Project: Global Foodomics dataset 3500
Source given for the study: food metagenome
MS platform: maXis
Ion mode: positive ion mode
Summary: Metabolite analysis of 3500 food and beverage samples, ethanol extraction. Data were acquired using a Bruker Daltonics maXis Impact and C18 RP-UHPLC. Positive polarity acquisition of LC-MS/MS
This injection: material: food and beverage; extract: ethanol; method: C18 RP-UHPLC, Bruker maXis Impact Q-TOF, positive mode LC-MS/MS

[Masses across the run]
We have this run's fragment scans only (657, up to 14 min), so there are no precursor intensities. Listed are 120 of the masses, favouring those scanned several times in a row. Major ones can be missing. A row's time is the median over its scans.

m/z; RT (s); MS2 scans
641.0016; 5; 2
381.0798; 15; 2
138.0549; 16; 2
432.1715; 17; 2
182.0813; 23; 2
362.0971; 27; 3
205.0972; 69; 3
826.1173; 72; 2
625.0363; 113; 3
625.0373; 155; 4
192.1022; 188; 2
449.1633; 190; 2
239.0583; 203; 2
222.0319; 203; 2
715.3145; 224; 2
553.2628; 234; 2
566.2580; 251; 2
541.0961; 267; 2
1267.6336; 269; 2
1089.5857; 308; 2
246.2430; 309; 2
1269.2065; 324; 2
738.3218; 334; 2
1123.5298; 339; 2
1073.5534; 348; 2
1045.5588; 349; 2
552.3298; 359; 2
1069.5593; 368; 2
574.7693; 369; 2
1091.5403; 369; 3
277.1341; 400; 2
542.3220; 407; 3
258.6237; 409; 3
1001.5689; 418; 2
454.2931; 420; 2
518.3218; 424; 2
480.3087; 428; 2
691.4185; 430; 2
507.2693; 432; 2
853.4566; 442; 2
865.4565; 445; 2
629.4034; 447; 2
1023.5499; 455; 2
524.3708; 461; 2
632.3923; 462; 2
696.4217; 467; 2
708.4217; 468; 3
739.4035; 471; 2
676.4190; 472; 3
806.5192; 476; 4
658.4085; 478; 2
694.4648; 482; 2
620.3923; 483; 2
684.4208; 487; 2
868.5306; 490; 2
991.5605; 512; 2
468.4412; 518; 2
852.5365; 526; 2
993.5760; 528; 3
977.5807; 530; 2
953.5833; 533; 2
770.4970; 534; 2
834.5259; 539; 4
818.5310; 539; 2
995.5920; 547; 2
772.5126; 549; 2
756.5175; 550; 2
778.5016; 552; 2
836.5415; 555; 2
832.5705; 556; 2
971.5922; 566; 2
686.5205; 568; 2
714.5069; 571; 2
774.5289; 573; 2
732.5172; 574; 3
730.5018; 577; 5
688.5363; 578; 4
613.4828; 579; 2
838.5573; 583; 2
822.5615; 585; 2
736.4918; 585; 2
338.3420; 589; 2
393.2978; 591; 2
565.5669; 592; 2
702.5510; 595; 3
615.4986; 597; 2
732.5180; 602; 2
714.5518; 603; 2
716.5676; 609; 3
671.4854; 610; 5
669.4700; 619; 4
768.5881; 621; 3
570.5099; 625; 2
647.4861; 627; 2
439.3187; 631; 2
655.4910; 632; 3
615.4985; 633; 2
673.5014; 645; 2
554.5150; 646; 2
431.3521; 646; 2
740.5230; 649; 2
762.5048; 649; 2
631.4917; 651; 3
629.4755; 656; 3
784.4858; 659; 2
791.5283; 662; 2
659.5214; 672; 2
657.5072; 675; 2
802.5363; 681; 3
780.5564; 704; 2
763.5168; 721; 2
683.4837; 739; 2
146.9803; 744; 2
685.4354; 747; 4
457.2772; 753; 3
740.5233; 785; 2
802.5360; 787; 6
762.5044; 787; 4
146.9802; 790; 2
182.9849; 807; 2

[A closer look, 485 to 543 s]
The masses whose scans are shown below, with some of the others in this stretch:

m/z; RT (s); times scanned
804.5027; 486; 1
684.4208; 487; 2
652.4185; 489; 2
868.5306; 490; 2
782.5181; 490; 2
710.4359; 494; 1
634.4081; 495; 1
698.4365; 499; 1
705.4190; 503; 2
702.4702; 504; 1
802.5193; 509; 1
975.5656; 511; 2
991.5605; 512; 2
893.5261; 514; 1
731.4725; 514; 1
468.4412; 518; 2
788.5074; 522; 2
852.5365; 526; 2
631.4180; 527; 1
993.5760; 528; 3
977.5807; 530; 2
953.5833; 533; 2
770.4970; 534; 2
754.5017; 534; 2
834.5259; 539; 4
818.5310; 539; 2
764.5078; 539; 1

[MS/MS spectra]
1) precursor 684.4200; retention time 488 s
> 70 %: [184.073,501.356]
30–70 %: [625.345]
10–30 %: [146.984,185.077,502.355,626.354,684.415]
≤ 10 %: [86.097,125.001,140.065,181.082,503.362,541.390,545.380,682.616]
Losses from the precursor: C3H9N to 625.345. Low-mass fragments fit 86.097 C5H12N+.

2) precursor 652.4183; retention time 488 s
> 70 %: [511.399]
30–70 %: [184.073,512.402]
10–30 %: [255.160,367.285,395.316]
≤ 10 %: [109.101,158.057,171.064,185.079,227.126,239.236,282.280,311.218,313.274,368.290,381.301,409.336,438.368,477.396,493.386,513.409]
Composition C32H63NO10P+; not identified further. Class: Glycerophospholipids.
Peak formulas, by exact mass: 158.057 = C3H13NO4P+; 171.064 = C8H11O4+; 255.160 = C14H23O4+; 313.274 = C19H37O3+; 367.285 = C22H39O4+; 395.316 = C24H43O4+; 511.399 = C30H55O6+

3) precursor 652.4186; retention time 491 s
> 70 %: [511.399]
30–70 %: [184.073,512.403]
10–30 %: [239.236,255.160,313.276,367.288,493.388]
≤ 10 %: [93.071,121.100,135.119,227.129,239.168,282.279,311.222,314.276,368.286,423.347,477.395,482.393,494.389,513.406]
Composition C32H63NO10P+; not identified further. Class: Glycerophospholipids.
Peak formulas, by exact mass: 227.129 = C12H19O4+; 239.236 = C16H31O+; 282.279 = C18H36NO+; 313.276 = C22H35N+•; 493.388 = C30H53O5+; 511.399 = C30H55O6+

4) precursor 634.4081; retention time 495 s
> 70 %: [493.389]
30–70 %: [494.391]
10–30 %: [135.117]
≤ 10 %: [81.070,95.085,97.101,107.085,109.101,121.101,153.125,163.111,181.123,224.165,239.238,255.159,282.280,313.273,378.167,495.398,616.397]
Composition C32H61NO9P+; not identified further. Class: Glycerophospholipids.
Peak formulas, by exact mass: 107.085 = C8H11+; 135.117 = C10H15+; 181.123 = C11H17O2+; 224.165 = C13H22NO2+; 239.238 = C16H31O+; 255.159 = C14H23O4+; 313.273 = C19H37O3+; 493.389 = C30H53O5+; 495.398 = C30H56O3P+

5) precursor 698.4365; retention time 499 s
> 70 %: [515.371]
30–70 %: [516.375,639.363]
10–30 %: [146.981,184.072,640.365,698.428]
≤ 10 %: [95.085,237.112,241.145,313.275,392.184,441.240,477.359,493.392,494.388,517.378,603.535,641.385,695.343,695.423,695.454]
Ion formula probably C35H66NNaO9P+.
Peak formulas, by exact mass: 95.085 = C7H11+; 146.981 = C2H5NaO4P+; 237.112 = C13H17O4+; 392.184 = C17H31NO7P+; 477.359 = C29H49O5+; 639.363 = C32H57NaO9P+

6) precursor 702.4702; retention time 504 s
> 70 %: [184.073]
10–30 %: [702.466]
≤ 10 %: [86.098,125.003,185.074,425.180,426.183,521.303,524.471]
Ion formula probably C37H69NO9P+.

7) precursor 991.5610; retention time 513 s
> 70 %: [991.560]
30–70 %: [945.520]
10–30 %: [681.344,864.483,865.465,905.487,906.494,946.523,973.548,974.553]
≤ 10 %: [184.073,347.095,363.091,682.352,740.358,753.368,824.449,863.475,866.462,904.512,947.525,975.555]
Losses from the precursor: H2O to 973.548, C2H6O to 945.520.

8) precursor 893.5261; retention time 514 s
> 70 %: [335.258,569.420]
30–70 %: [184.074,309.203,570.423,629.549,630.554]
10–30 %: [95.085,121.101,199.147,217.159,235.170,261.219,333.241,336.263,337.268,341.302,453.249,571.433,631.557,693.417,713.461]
Losses from the precursor: C6H12O6 to 713.461, C12H20O10 to 569.420. Low-mass fragments fit 121.101 C9H13+, 95.085 C7H11+.

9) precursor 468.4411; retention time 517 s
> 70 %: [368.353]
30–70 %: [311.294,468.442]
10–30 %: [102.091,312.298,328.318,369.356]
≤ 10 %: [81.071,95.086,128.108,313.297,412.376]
Tentatively CCCCCCCCCCCCCCCCCC(=O)OCCN1C(C)(C)CC(O)CC1(C)C or a related isomer (C29H57NO3, [M+H]+). Class: Fatty Acyls.
Peak formulas, by exact mass: 102.091 = C5H12NO+; 311.294 = C20H39O2+; 368.353 = C23H46NO2+; 468.442 = C29H58NO3+ (precursor)

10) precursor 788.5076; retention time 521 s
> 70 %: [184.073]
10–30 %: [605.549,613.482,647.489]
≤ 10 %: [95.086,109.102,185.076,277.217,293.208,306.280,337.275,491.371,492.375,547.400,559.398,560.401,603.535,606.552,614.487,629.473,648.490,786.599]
Composition C41H75NO11P+; not identified further. Class: Glycerophospholipids.
Peak formulas, by exact mass: 277.217 = C18H29O2+; 605.549 = C39H73O4+; 647.489 = C39H67O7+

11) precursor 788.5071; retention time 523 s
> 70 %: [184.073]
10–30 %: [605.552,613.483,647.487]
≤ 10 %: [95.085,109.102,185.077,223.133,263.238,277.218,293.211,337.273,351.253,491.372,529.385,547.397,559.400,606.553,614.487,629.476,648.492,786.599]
Composition C41H75NO11P+; not identified further.
Peak formulas, by exact mass: 95.085 = C7H11+; 337.273 = C21H37O3+; 491.372 = C30H51O5+; 559.400 = C34H55O6+; 605.552 = C39H73O4+; 647.487 = C39H67O7+

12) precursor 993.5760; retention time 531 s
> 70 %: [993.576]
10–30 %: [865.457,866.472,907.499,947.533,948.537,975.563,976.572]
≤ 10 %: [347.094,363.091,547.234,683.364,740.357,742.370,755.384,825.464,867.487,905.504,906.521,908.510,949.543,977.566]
Losses from the precursor: H2O to 975.563, C2H6O to 947.533.

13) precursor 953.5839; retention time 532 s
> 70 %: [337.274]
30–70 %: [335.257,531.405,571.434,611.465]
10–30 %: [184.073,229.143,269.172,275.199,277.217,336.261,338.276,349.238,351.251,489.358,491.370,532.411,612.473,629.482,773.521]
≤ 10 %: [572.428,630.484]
Losses from the precursor: C6H12O6 to 773.521.

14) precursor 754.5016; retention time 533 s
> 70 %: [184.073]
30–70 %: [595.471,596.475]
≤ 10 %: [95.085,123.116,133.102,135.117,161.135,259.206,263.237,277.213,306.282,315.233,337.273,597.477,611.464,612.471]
Composition C41H73NO9P+; not identified further. Class: Glycerophospholipids.
Peak formulas, by exact mass: 259.206 = C18H27O+; 315.233 = C21H31O2+; 337.273 = C21H37O3+; 611.464 = C32H68O8P+

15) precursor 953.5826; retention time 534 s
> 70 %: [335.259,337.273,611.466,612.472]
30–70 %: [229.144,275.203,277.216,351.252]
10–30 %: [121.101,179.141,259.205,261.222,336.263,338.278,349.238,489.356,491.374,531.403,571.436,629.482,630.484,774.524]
Low-mass fragments fit 121.101 C9H13+.

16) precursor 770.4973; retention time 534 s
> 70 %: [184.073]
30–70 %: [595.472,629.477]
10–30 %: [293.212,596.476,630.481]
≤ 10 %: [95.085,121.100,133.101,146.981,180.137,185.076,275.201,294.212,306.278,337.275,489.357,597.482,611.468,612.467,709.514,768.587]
Ion formula probably C41H73NO10P+.
Peak formulas, by exact mass: 95.085 = C7H11+; 121.100 = C9H13+; 133.101 = C10H13+; 180.137 = C11H18NO+; 275.201 = C18H27O2+; 293.212 = C18H29O3+; 306.278 = C20H36NO+; 337.275 = C21H37O3+; 489.357 = C30H49O5+; 611.468 = C39H63O5+; 629.477 = C39H65O6+

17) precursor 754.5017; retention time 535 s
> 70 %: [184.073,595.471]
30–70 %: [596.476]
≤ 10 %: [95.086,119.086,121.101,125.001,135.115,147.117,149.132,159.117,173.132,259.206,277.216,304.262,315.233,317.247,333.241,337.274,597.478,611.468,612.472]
Composition C41H73NO9P+; not identified further. Class: Glycerophospholipids.
Peak formulas, by exact mass: 611.468 = C39H63O5+

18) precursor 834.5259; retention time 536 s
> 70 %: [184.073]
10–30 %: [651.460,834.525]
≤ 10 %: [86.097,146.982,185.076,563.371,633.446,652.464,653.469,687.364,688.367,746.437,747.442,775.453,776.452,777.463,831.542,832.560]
Ion formula probably C44H78NNaO10P+. Class: Glycerophospholipids.
Peak formulas, by exact mass: 146.982 = C2H5NaO4P+; 746.437 = C39H66NNaO9P+; 775.453 = C41H69NaO10P+; 834.525 = C44H78NNaO10P+ (precursor)

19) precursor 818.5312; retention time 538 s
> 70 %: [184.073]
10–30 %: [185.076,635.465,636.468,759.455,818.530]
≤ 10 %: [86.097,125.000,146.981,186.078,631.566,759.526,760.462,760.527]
Ion formula probably C44H78NNaO9P+.
Peak formulas, by exact mass: 146.981 = C2H5NaO4P+; 759.455 = C41H69NaO9P+; 818.530 = C44H78NNaO9P+ (precursor)

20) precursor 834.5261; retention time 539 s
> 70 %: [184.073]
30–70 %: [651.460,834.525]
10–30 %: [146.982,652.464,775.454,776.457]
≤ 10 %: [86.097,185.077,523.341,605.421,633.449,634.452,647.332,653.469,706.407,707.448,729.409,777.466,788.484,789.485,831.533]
Ion formula probably C44H78NNaO10P+.
Peak formulas, by exact mass: 86.097 = C5H12N+; 146.982 = C2H5NaO4P+; 647.332 = C33H53NaO9P+; 706.407 = C36H62NNaO9P+; 775.454 = C41H69NaO10P+; 788.484 = C42H72NNaO9P+; 834.525 = C44H78NNaO10P+ (precursor)

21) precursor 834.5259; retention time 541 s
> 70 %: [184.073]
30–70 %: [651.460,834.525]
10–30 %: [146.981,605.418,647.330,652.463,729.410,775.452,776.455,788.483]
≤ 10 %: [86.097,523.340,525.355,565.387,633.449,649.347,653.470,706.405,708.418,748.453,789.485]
Ion formula probably C44H78NNaO10P+. Class: Glycerophospholipids.
Peak formulas, by exact mass: 86.097 = C5H12N+; 146.981 = C2H5NaO4P+; 647.330 = C33H53NaO9P+; 649.347 = C33H55NaO9P+; 653.470 = C41H66O4P+; 706.405 = C36H62NNaO9P+; 775.452 = C41H69NaO10P+; 788.483 = C42H72NNaO9P+; 834.525 = C44H78NNaO10P+ (precursor)

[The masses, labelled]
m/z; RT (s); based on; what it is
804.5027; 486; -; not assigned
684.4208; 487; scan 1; not assigned
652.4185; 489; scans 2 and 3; C32H63NO10P+
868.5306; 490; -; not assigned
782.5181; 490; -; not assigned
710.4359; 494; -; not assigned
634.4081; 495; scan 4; C32H61NO9P+
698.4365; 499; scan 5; tentatively C35H66NNaO9P+
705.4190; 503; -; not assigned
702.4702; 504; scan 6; tentatively C37H69NO9P+
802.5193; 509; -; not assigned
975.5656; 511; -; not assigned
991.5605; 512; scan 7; not assigned
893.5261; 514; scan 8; not assigned
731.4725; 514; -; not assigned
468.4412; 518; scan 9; tentatively CCCCCCCCCCCCCCCCCC(=O)OCCN1C(C)(C)CC(O)CC1(C)C or an isomer, C29H57NO3 [M+H]+, usually a lab contaminant
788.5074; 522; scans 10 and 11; C41H75NO11P+
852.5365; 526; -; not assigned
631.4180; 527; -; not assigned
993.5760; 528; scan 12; not assigned
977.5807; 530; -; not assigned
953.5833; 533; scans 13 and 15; not assigned
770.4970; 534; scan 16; tentatively C41H73NO10P+
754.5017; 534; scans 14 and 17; C41H73NO9P+
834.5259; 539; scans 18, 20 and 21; tentatively C44H78NNaO10P+
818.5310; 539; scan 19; tentatively C44H78NNaO9P+
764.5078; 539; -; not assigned